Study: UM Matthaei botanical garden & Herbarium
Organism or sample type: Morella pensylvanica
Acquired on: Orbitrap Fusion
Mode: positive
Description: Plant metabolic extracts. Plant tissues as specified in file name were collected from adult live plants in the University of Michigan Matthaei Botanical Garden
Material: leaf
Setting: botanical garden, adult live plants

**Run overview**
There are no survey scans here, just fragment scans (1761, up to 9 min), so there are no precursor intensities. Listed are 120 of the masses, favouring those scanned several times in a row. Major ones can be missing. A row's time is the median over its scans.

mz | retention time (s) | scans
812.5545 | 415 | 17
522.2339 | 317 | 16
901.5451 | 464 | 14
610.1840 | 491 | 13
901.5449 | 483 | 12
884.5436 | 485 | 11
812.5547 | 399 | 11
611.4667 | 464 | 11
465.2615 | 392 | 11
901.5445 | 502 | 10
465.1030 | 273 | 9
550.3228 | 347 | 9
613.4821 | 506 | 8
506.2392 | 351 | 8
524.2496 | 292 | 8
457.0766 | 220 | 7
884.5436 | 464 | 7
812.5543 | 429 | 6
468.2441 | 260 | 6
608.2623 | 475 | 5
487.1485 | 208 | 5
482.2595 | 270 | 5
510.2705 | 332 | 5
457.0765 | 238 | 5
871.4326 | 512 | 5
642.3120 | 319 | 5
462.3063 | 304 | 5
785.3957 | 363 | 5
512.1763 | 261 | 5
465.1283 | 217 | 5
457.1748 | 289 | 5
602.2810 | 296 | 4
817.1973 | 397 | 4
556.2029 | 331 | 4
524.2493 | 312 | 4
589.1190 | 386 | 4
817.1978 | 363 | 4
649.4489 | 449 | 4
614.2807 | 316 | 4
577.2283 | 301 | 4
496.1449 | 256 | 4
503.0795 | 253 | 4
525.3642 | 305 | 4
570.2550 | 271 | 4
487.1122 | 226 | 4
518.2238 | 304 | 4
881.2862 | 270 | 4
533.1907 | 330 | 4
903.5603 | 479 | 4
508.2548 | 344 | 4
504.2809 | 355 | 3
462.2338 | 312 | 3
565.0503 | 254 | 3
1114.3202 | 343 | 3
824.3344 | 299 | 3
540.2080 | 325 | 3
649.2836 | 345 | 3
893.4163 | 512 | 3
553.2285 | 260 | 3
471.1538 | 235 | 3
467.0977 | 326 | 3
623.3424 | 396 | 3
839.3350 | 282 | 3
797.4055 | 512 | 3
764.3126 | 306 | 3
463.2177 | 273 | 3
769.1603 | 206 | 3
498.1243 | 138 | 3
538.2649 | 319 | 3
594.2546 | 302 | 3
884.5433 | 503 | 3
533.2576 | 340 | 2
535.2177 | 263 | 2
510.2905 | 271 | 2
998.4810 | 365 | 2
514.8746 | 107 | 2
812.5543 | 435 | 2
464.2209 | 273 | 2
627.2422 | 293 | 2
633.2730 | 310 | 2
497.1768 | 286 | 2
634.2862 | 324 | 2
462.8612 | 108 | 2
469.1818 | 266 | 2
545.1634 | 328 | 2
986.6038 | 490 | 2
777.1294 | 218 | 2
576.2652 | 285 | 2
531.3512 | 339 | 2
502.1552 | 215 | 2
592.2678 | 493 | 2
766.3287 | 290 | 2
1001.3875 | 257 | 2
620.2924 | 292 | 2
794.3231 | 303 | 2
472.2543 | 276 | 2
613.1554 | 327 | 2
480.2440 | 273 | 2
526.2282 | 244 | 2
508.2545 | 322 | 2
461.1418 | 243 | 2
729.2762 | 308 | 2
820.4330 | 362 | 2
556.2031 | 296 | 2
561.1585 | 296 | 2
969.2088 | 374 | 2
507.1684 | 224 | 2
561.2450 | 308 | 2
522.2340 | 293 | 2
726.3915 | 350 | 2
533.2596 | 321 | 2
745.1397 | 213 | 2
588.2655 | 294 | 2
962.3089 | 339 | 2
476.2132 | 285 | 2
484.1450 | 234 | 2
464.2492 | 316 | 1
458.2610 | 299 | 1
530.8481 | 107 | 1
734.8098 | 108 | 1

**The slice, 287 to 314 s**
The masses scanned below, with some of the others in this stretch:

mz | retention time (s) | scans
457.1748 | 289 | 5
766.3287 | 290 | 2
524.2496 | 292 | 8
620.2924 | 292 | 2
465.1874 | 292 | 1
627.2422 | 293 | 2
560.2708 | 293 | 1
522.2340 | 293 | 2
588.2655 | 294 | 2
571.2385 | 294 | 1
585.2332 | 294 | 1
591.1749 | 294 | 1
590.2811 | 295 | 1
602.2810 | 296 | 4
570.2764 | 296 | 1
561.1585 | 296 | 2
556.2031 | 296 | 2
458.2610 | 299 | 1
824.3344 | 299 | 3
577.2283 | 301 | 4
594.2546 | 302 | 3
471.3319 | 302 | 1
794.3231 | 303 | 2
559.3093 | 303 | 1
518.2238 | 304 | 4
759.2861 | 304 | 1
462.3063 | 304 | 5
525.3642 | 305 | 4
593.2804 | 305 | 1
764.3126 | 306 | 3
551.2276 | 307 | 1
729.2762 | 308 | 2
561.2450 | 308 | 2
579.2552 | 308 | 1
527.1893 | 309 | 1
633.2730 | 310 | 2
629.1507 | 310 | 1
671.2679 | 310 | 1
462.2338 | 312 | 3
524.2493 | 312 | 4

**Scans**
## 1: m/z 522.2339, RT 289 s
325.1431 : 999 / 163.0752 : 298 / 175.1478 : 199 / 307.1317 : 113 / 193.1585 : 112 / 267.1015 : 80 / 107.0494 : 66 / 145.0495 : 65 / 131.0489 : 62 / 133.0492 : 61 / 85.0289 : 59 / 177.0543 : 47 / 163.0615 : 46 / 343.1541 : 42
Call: Tentative composition C26H36NO10+.
Annotated peaks: 85.0289 = C4H5O2+; 107.0494 = C7H7O+; 131.0489 = C9H7O+; 133.0492 = C5H9O4+; 145.0495 = C6H9O4+; 163.0752 = C10H11O2+; 175.1478 = C13H19+; 177.0543 = C10H9O3+; 193.1585 = C13H21O+; 267.1015 = C17H15O3+; 325.1431 = C20H21O4+ (loss of C6H15NO6); 343.1541 = C20H23O5+ (loss of C6H13NO5)

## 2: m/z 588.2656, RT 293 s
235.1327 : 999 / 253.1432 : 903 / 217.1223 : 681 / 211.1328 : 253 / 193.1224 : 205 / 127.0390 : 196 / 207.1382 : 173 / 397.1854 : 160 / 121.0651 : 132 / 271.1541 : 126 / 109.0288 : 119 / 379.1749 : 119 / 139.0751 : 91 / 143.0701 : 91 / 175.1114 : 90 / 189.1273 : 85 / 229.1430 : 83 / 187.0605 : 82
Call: Likely formula C27H38O13 ([M+NH4]+, ion C27H42NO13+).
Annotated peaks: 109.0288 = C6H5O2+; 121.0651 = C8H9O+; 127.0390 = C6H7O3+; 139.0751 = C8H11O2+; 143.0701 = C7H11O3+; 175.1114 = C12H15O+; 187.0605 = C8H11O5+; 189.1273 = C13H17O+; 193.1224 = C12H17O2+; 207.1382 = C13H19O2+; 211.1328 = C12H19O3+; 217.1223 = C14H17O2+; 229.1430 = C12H21O4+; 235.1327 = C14H19O3+; 253.1432 = C14H21O4+; 271.1541 = C14H23O5+; 379.1749 = C20H27O7+; 397.1854 = C20H29O8+ (loss of C7H13NO5)

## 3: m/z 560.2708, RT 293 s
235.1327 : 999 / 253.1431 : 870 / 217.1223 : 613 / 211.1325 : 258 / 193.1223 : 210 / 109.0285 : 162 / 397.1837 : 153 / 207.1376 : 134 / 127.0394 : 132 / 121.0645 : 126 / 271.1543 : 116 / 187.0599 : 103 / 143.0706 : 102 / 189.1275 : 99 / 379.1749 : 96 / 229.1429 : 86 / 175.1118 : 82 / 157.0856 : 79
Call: Tentative composition C26H42NO12+.
Annotated peaks: 109.0285 = C6H5O2+; 121.0645 = C8H9O+; 127.0394 = C6H7O3+; 143.0706 = C7H11O3+; 157.0856 = C8H13O3+; 175.1118 = C12H15O+; 187.0599 = C8H11O5+; 189.1275 = C13H17O+; 193.1223 = C12H17O2+; 207.1376 = C13H19O2+; 211.1325 = C12H19O3+; 217.1223 = C14H17O2+; 229.1429 = C12H21O4+; 235.1327 = C14H19O3+; 253.1431 = C14H21O4+; 271.1543 = C14H23O5+; 379.1749 = C20H27O7+ (loss of C6H15NO5)

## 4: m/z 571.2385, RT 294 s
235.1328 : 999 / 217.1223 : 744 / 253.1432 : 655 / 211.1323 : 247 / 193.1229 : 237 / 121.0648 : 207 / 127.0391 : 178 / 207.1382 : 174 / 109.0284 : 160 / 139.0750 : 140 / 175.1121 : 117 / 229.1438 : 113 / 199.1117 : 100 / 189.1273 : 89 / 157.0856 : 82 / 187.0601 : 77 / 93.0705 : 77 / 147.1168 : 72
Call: Appears at about the same time as scan 2, and the two masses fit one molecule, C27H38O13, as [M+NH4]+ there and [M+H]+ here. That would make the ion C27H39O13+.
Annotated peaks: 93.0705 = C7H9+; 109.0284 = C6H5O2+; 121.0648 = C8H9O+; 127.0391 = C6H7O3+; 139.0750 = C8H11O2+; 147.1168 = C11H15+; 157.0856 = C8H13O3+; 175.1121 = C12H15O+; 187.0601 = C8H11O5+; 189.1273 = C13H17O+; 193.1229 = C12H17O2+; 199.1117 = C14H15O+; 207.1382 = C13H19O2+; 211.1323 = C12H19O3+; 217.1223 = C14H17O2+; 229.1438 = C12H21O4+; 235.1328 = C14H19O3+; 253.1432 = C14H21O4+

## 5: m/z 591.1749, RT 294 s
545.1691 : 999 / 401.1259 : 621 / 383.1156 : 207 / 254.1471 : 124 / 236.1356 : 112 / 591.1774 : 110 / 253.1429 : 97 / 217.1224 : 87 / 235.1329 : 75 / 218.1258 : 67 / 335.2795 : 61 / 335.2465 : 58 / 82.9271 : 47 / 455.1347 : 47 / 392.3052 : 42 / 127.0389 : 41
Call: Neutral losses: CH2O2 to 545.1691. Ranked ion formulas (unconfirmed): C26H31N4O10S+, score 0.26. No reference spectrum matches.

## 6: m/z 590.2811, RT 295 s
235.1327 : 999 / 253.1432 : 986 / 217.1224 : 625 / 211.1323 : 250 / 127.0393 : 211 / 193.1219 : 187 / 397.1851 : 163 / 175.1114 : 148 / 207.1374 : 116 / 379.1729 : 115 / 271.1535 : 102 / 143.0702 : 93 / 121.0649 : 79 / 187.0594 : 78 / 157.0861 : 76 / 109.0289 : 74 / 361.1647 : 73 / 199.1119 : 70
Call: Tentative composition C27H44NO13+.
Annotated peaks: 109.0289 = C6H5O2+; 121.0649 = C8H9O+; 127.0393 = C6H7O3+; 143.0702 = C7H11O3+; 157.0861 = C8H13O3+; 175.1114 = C12H15O+; 187.0594 = C8H11O5+; 193.1219 = C12H17O2+; 199.1119 = C14H15O+; 207.1374 = C13H19O2+; 211.1323 = C12H19O3+; 217.1224 = C14H17O2+; 235.1327 = C14H19O3+; 253.1432 = C14H21O4+; 271.1535 = C14H23O5+; 397.1851 = C20H29O8+ (loss of C7H15NO5)

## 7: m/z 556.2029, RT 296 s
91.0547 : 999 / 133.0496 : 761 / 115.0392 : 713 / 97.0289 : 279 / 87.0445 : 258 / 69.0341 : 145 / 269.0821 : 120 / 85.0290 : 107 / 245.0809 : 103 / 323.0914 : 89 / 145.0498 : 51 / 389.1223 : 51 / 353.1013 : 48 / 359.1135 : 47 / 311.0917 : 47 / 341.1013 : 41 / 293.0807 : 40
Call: Likely formula C25H30O13 ([M+NH4]+, ion C25H34NO13+).
Ranked candidates for C25H30O13 [M+NH4]+: O=C(OCc1ccccc1)c1c(O)cccc1OC1OC(COC2OCC(O)(CO)C2O)C(O)C(O)C1O 0.07; O=C(OCc1ccccc1)c1c(O)cccc1OC1OC(CO)C(O)C(O)C1OC1OCC(O)(CO)C1O 0.04; something else 0.89
Annotated peaks: 69.0341 = C4H5O+; 85.0290 = C4H5O2+; 87.0445 = C4H7O2+; 91.0547 = C7H7+; 97.0289 = C5H5O2+; 115.0392 = C5H7O3+; 133.0496 = C5H9O4+; 145.0498 = C6H9O4+; 245.0809 = C14H13O4+; 269.0821 = C16H13O4+; 293.0807 = C18H13O4+; 359.1135 = C19H19O7+ (loss of C6H15NO6); 389.1223 = C20H21O8+ (loss of C5H13NO5)

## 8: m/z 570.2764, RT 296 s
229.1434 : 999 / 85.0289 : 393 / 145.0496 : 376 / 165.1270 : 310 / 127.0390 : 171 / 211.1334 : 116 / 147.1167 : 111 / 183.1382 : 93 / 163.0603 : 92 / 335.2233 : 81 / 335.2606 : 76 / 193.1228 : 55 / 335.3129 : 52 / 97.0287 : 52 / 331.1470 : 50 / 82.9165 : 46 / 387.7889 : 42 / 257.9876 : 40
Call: Tentative composition C24H44NO14+.
Annotated peaks: 85.0289 = C4H5O2+; 97.0287 = C5H5O2+; 127.0390 = C6H7O3+; 145.0496 = C6H9O4+; 147.1167 = C11H15+; 163.0603 = C6H11O5+; 165.1270 = C11H17O+; 183.1382 = C11H19O2+; 193.1228 = C12H17O2+; 211.1334 = C12H19O3+; 229.1434 = C12H21O4+

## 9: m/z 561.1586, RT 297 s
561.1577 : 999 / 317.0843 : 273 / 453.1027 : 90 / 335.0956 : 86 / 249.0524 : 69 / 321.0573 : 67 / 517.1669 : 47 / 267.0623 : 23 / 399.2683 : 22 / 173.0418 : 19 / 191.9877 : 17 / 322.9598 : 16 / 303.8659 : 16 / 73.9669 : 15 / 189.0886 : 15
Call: Appears at about the same time as scan 7, and the two masses fit one molecule, C25H30O13, as [M+NH4]+ there and [M+Na]+ here. So this ion is probably C25H30NaO13+.
Ranked candidates for C25H30O13 [M+Na]+: O=C(OCc1ccccc1)c1c(O)cccc1OC1OC(COC2OCC(O)C(O)C2O)C(O)C(O)C1O (in silico) 0.15; O=C(OCc1ccccc1)c1c(O)cccc1OC1OC(COC2OCC(O)(CO)C2O)C(O)C(O)C1O 0.08; something else 0.77
Annotated peaks: 173.0418 = C5H10NaO5+; 189.0886 = C10H14NaO2+; 249.0524 = C14H10NaO3+; 267.0623 = C14H12NaO4+; 317.0843 = C11H18NaO9+; 321.0573 = C13H14NaO8+; 335.0956 = C11H20NaO10+; 517.1669 = C24H30NaO11+ (loss of CO2); 561.1577 = C25H30NaO13+ precursor

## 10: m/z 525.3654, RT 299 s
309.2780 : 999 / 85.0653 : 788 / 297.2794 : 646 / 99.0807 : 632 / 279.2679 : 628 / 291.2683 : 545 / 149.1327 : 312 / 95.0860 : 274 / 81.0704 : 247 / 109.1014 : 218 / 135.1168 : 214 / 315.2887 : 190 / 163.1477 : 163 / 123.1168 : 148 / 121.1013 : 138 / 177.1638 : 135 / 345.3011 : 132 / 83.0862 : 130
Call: Neutral losses: C6H12O6 to 345.3011. By mass alone: 163.1477 C12H19+, 149.1327 C11H17+, 135.1168 C10H15+, 123.1168 C9H15+, 121.1013 C9H13+, 109.1014 C8H13+, 99.0807 C6H11O+, 95.0860 C7H11+, 85.0653 C5H9O+, 83.0862 C6H11+, 81.0704 C6H9+. Ranked ion formulas (unconfirmed): C27H49N4O6+, score 0.10. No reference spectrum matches.

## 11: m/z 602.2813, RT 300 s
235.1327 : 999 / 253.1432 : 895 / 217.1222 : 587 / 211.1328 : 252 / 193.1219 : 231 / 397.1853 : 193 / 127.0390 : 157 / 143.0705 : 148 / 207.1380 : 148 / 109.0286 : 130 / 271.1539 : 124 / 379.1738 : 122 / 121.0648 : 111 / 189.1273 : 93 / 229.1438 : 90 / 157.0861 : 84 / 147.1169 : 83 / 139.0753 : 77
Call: Likely formula C28H40O13 ([M+NH4]+, ion C28H44NO13+).
Annotated peaks: 109.0286 = C6H5O2+; 121.0648 = C8H9O+; 127.0390 = C6H7O3+; 139.0753 = C8H11O2+; 143.0705 = C7H11O3+; 147.1169 = C11H15+; 157.0861 = C8H13O3+; 189.1273 = C13H17O+; 193.1219 = C12H17O2+; 207.1380 = C13H19O2+; 211.1328 = C12H19O3+; 217.1222 = C14H17O2+; 229.1438 = C12H21O4+; 235.1327 = C14H19O3+; 253.1432 = C14H21O4+; 271.1539 = C14H23O5+; 379.1738 = C20H27O7+; 397.1853 = C20H29O8+

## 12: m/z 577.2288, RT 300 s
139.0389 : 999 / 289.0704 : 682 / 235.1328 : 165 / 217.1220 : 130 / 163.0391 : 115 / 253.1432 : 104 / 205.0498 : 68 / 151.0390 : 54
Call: Tentative composition C29H37O12+. This scan alone may not settle the call.
Annotated peaks: 139.0389 = C7H7O3+; 151.0390 = C8H7O3+; 163.0391 = C9H7O3+; 205.0498 = C11H9O4+; 217.1220 = C14H17O2+; 235.1328 = C14H19O3+; 253.1432 = C14H21O4+; 289.0704 = C15H13O6+

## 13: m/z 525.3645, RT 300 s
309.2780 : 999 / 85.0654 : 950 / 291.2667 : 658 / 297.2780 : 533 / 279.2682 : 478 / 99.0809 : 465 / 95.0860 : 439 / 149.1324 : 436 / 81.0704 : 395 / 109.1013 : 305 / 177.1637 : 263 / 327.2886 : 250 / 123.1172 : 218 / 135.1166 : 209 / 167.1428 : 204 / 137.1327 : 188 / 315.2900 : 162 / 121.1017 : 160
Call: By mass alone: 149.1324 C11H17+, 137.1327 C10H17+, 135.1166 C10H15+, 123.1172 C9H15+, 121.1017 C9H13+, 109.1013 C8H13+, 99.0809 C6H11O+, 95.0860 C7H11+, 85.0654 C5H9O+, 81.0704 C6H9+. Ranked ion formulas (unconfirmed): C27H49N4O6+, score 0.12. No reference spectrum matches.

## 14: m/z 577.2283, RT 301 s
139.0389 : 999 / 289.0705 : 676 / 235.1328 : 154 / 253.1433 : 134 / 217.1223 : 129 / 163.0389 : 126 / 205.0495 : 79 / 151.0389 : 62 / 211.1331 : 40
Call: Tentative composition C29H37O12+. This scan alone may not settle the call.
Annotated peaks: 139.0389 = C7H7O3+; 151.0389 = C8H7O3+; 163.0389 = C9H7O3+; 205.0495 = C11H9O4+; 211.1331 = C12H19O3+; 217.1223 = C14H17O2+; 235.1328 = C14H19O3+; 253.1433 = C14H21O4+; 289.0705 = C15H13O6+

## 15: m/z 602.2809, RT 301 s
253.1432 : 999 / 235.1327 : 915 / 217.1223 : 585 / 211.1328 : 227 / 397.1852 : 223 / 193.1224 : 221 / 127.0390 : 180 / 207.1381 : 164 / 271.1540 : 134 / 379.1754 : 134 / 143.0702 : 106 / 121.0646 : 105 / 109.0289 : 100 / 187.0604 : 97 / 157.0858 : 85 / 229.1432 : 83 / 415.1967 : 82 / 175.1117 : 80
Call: Likely formula C28H40O13 ([M+NH4]+, ion C28H44NO13+).
Annotated peaks: 109.0289 = C6H5O2+; 121.0646 = C8H9O+; 127.0390 = C6H7O3+; 143.0702 = C7H11O3+; 157.0858 = C8H13O3+; 175.1117 = C12H15O+; 187.0604 = C8H11O5+; 193.1224 = C12H17O2+; 207.1381 = C13H19O2+; 211.1328 = C12H19O3+; 217.1223 = C14H17O2+; 229.1432 = C12H21O4+; 235.1327 = C14H19O3+; 253.1432 = C14H21O4+; 271.1540 = C14H23O5+; 379.1754 = C20H27O7+; 397.1852 = C20H29O8+; 415.1967 = C20H31O9+ (loss of C8H13NO4)

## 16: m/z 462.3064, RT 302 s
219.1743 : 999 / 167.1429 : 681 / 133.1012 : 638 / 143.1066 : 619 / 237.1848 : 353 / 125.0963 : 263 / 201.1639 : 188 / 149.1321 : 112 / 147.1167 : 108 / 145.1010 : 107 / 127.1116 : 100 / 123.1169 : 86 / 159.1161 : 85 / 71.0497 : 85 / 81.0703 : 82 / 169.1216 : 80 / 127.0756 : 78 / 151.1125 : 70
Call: Likely formula C23H40O8 ([M+NH4]+, ion C23H44NO8+).
Annotated peaks: 71.0497 = C4H7O+; 81.0703 = C6H9+; 123.1169 = C9H15+; 125.0963 = C8H13O+; 127.0756 = C7H11O2+; 127.1116 = C8H15O+; 133.1012 = C10H13+; 143.1066 = C8H15O2+; 145.1010 = C11H13+; 147.1167 = C11H15+; 149.1321 = C11H17+; 151.1125 = C10H15O+; 159.1161 = C12H15+; 167.1429 = C11H19O+; 169.1216 = C10H17O2+; 201.1639 = C15H21+; 219.1743 = C15H23O+; 237.1848 = C15H25O2+

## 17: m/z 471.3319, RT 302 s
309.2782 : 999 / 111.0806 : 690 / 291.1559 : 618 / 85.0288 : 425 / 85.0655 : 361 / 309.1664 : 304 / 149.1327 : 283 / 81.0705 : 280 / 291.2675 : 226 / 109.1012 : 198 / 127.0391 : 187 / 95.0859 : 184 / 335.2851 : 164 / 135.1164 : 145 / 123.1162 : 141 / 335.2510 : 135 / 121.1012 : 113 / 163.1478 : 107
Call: Tentative composition C26H47O7+.
Annotated peaks: 81.0705 = C6H9+; 85.0288 = C4H5O2+; 85.0655 = C5H9O+; 95.0859 = C7H11+; 109.1012 = C8H13+; 111.0806 = C7H11O+; 121.1012 = C9H13+; 123.1162 = C9H15+; 127.0391 = C6H7O3+; 135.1164 = C10H15+; 149.1327 = C11H17+; 163.1478 = C12H19+; 291.2675 = C20H35O+ (loss of C6H12O6); 309.2782 = C20H37O2+ (loss of C6H10O5)

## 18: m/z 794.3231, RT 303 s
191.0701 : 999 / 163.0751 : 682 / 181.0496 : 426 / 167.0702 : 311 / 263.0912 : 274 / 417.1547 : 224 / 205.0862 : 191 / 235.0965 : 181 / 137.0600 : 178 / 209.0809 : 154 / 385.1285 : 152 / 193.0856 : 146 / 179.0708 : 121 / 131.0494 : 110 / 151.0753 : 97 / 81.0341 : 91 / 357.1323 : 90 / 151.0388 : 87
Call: [M+NH4]+ of C38H48O17; a weak lead is COc1cc(C(O)C(CO)Oc2c(OC)cc(C3OC(c4cc(OC)c(O)c(OC)c4)C4COCC34)cc2OC)ccc1OC1OC(CO)C(O)C(O)C1O or something close to it. Class: Lignan glycosides.
Annotated peaks: 81.0341 = C5H5O+; 131.0494 = C9H7O+; 137.0600 = C8H9O2+; 151.0388 = C8H7O3+; 151.0753 = C9H11O2+; 163.0751 = C10H11O2+; 167.0702 = C9H11O3+; 179.0708 = C10H11O3+; 181.0496 = C9H9O4+; 191.0701 = C11H11O3+; 193.0856 = C11H13O3+; 205.0862 = C12H13O3+; 209.0809 = C11H13O4+; 235.0965 = C13H15O4+; 263.0912 = C14H15O5+; 357.1323 = C20H21O6+; 385.1285 = C21H21O7+; 417.1547 = C22H25O8+

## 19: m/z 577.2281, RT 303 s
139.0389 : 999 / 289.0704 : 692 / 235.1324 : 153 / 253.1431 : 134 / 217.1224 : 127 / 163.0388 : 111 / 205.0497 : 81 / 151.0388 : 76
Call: Tentative composition C29H37O12+. This scan alone may not settle the call.
Annotated peaks: 139.0389 = C7H7O3+; 151.0388 = C8H7O3+; 163.0388 = C9H7O3+; 205.0497 = C11H9O4+; 217.1224 = C14H17O2+; 235.1324 = C14H19O3+; 253.1431 = C14H21O4+; 289.0704 = C15H13O6+

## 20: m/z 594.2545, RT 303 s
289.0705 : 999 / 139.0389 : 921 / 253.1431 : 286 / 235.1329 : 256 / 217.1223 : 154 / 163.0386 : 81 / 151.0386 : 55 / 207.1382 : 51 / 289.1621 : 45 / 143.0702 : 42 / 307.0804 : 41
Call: Likely formula C29H36O12 ([M+NH4]+, ion C29H40NO12+).
Annotated peaks: 139.0389 = C7H7O3+; 143.0702 = C7H11O3+; 151.0386 = C8H7O3+; 163.0386 = C9H7O3+; 207.1382 = C13H19O2+; 217.1223 = C14H17O2+; 235.1329 = C14H19O3+; 253.1431 = C14H21O4+; 289.0705 = C15H13O6+; 307.0804 = C15H15O7+

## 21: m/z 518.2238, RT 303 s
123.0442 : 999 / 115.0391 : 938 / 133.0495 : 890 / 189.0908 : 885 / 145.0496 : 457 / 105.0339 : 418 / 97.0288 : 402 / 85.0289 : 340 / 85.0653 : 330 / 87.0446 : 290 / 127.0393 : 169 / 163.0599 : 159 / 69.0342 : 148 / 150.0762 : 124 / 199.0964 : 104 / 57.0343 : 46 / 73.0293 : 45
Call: Likely formula C23H32O12 ([M+NH4]+, ion C23H36NO12+). Class: Fatty Acyls.
Annotated peaks: 57.0343 = C3H5O+; 69.0342 = C4H5O+; 73.0293 = C3H5O2+; 85.0289 = C4H5O2+; 85.0653 = C5H9O+; 87.0446 = C4H7O2+; 97.0288 = C5H5O2+; 105.0339 = C7H5O+; 115.0391 = C5H7O3+; 123.0442 = C7H7O2+; 127.0393 = C6H7O3+; 133.0495 = C5H9O4+; 145.0496 = C6H9O4+; 150.0762 = C5H12NO4+; 163.0599 = C6H11O5+; 189.0908 = C12H13O2+; 199.0964 = C10H15O4+

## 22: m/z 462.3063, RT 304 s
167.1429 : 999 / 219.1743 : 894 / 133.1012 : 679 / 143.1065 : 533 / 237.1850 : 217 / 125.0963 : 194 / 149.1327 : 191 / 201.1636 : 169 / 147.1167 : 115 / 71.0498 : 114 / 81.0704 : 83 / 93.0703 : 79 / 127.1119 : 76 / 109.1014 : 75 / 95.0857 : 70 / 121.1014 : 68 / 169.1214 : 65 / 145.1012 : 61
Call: Likely formula C23H40O8 ([M+NH4]+, ion C23H44NO8+).
Annotated peaks: 71.0498 = C4H7O+; 81.0704 = C6H9+; 93.0703 = C7H9+; 95.0857 = C7H11+; 109.1014 = C8H13+; 121.1014 = C9H13+; 125.0963 = C8H13O+; 127.1119 = C8H15O+; 133.1012 = C10H13+; 143.1065 = C8H15O2+; 145.1012 = C11H13+; 147.1167 = C11H15+; 149.1327 = C11H17+; 167.1429 = C11H19O+; 201.1636 = C15H21+; 219.1743 = C15H23O+; 237.1850 = C15H25O2+

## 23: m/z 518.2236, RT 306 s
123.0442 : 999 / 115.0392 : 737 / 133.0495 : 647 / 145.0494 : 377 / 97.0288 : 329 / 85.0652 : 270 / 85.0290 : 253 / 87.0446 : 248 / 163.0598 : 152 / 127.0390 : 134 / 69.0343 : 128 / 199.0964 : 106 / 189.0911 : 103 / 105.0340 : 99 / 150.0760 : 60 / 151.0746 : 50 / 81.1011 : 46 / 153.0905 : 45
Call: Likely formula C23H32O12 ([M+NH4]+, ion C23H36NO12+).
Annotated peaks: 69.0343 = C4H5O+; 85.0290 = C4H5O2+; 85.0652 = C5H9O+; 87.0446 = C4H7O2+; 97.0288 = C5H5O2+; 105.0340 = C7H5O+; 115.0392 = C5H7O3+; 123.0442 = C7H7O2+; 127.0390 = C6H7O3+; 133.0495 = C5H9O4+; 145.0494 = C6H9O4+; 150.0760 = C5H12NO4+; 151.0746 = C9H11O2+; 153.0905 = C9H13O2+; 163.0598 = C6H11O5+; 189.0911 = C12H13O2+; 199.0964 = C10H15O4+

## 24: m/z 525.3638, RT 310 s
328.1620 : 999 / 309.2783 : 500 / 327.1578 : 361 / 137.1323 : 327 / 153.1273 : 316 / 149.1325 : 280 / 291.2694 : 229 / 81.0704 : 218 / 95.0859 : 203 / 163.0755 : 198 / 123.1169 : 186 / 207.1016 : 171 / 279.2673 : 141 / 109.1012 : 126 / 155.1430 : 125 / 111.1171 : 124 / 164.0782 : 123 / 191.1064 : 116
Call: By mass alone: 149.1325 C11H17+, 137.1323 C10H17+, 123.1169 C9H15+, 111.1171 C8H15+, 109.1012 C8H13+, 95.0859 C7H11+, 81.0704 C6H9+. Ranked ion formulas (unconfirmed): C27H49N4O6+, score 0.08. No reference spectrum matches.

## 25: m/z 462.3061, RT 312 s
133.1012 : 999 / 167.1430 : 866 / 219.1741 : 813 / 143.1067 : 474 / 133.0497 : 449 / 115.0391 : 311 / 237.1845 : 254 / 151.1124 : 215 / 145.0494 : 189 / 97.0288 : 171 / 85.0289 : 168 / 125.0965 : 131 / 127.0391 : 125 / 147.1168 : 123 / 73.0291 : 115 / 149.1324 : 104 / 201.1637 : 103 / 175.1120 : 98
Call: Tentative composition C23H44NO8+.
Annotated peaks: 73.0291 = C3H5O2+; 85.0289 = C4H5O2+; 97.0288 = C5H5O2+; 115.0391 = C5H7O3+; 125.0965 = C8H13O+; 127.0391 = C6H7O3+; 133.0497 = C5H9O4+; 133.1012 = C10H13+; 143.1067 = C8H15O2+; 145.0494 = C6H9O4+; 147.1168 = C11H15+; 149.1324 = C11H17+; 151.1124 = C10H15O+; 167.1430 = C11H19O+; 175.1120 = C12H15O+; 201.1637 = C15H21+; 219.1741 = C15H23O+; 237.1845 = C15H25O2+

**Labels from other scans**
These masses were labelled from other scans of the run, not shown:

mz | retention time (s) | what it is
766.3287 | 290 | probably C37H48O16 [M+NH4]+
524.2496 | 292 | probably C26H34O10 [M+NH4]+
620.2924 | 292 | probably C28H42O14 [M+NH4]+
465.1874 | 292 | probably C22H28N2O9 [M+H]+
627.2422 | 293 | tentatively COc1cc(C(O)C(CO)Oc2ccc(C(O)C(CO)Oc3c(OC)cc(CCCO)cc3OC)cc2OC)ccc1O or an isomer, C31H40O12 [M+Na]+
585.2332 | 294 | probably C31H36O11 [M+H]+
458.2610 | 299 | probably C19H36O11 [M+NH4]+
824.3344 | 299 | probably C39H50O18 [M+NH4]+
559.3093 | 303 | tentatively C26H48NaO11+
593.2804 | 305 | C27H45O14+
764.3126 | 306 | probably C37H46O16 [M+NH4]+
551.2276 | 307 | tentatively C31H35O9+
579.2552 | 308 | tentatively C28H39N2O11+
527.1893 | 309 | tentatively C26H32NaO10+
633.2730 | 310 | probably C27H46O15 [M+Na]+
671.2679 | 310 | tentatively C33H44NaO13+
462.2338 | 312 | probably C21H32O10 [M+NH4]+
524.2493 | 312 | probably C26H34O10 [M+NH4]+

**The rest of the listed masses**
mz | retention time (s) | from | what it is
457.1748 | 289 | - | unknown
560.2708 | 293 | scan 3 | tentatively C26H42NO12+
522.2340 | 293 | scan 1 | tentatively C26H36NO10+
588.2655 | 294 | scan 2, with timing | probably [M+NH4]+ of the molecule that gives 571.2385 (C27H38O13)
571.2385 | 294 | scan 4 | probably C27H38O13 [M+H]+
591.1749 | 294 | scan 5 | unknown
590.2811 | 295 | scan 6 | tentatively C27H44NO13+
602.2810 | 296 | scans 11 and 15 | probably C28H40O13 [M+NH4]+
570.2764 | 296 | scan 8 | tentatively C24H44NO14+
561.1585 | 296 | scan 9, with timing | probably [M+Na]+ of the molecule that gives 556.2031 (C25H30O13)
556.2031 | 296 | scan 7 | probably C25H30O13 [M+NH4]+
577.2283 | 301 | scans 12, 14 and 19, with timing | probably [M+H]+ of the molecule that gives 594.2546 (C29H36O12)
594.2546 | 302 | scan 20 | probably C29H36O12 [M+NH4]+
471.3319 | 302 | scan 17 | tentatively C26H47O7+
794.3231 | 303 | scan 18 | tentatively COc1cc(C(O)C(CO)Oc2c(OC)cc(C3OC(c4cc(OC)c(O)c(OC)c4)C4COCC34)cc2OC)ccc1OC1OC(CO)C(O)C(O)C1O or an isomer, C38H48O17 [M+NH4]+
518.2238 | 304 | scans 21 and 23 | probably C23H32O12 [M+NH4]+
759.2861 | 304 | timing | probably [M+H-H2O]+ of the molecule that gives 794.3231 (C38H48O17)
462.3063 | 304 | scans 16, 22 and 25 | probably C23H40O8 [M+NH4]+
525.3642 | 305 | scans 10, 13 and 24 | unknown
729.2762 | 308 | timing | probably [M+H-H2O]+ of the molecule that gives 764.3126 (C37H46O16)
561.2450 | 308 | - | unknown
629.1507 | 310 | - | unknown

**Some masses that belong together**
- At 294 s, 2 masses probably come from one molecule, C27H38O13: 571.2385 [M+H]+ and 588.2655 [M+NH4]+.
- At 296 s, 2 masses probably come from one molecule, C25H30O13: 556.2031 [M+NH4]+ and 561.1585 [M+Na]+.
- At 302 s, 2 masses probably come from one molecule, C29H36O12: 594.2546 [M+NH4]+ and 577.2283 [M+H]+.
- At 303 s, 2 masses probably come from one molecule, tentatively COc1cc(C(O)C(CO)Oc2c(OC)cc(C3OC(c4cc(OC)c(O)c(OC)c4)C4COCC34)cc2OC)ccc1OC1OC(CO)C(O)C(O)C1O or an isomer (C38H48O17): 794.3231 [M+NH4]+ and 759.2861 [M+H-H2O]+.
- At 306 s, 2 masses probably come from one molecule, C37H46O16: 764.3126 [M+NH4]+ and 729.2762 [M+H-H2O]+.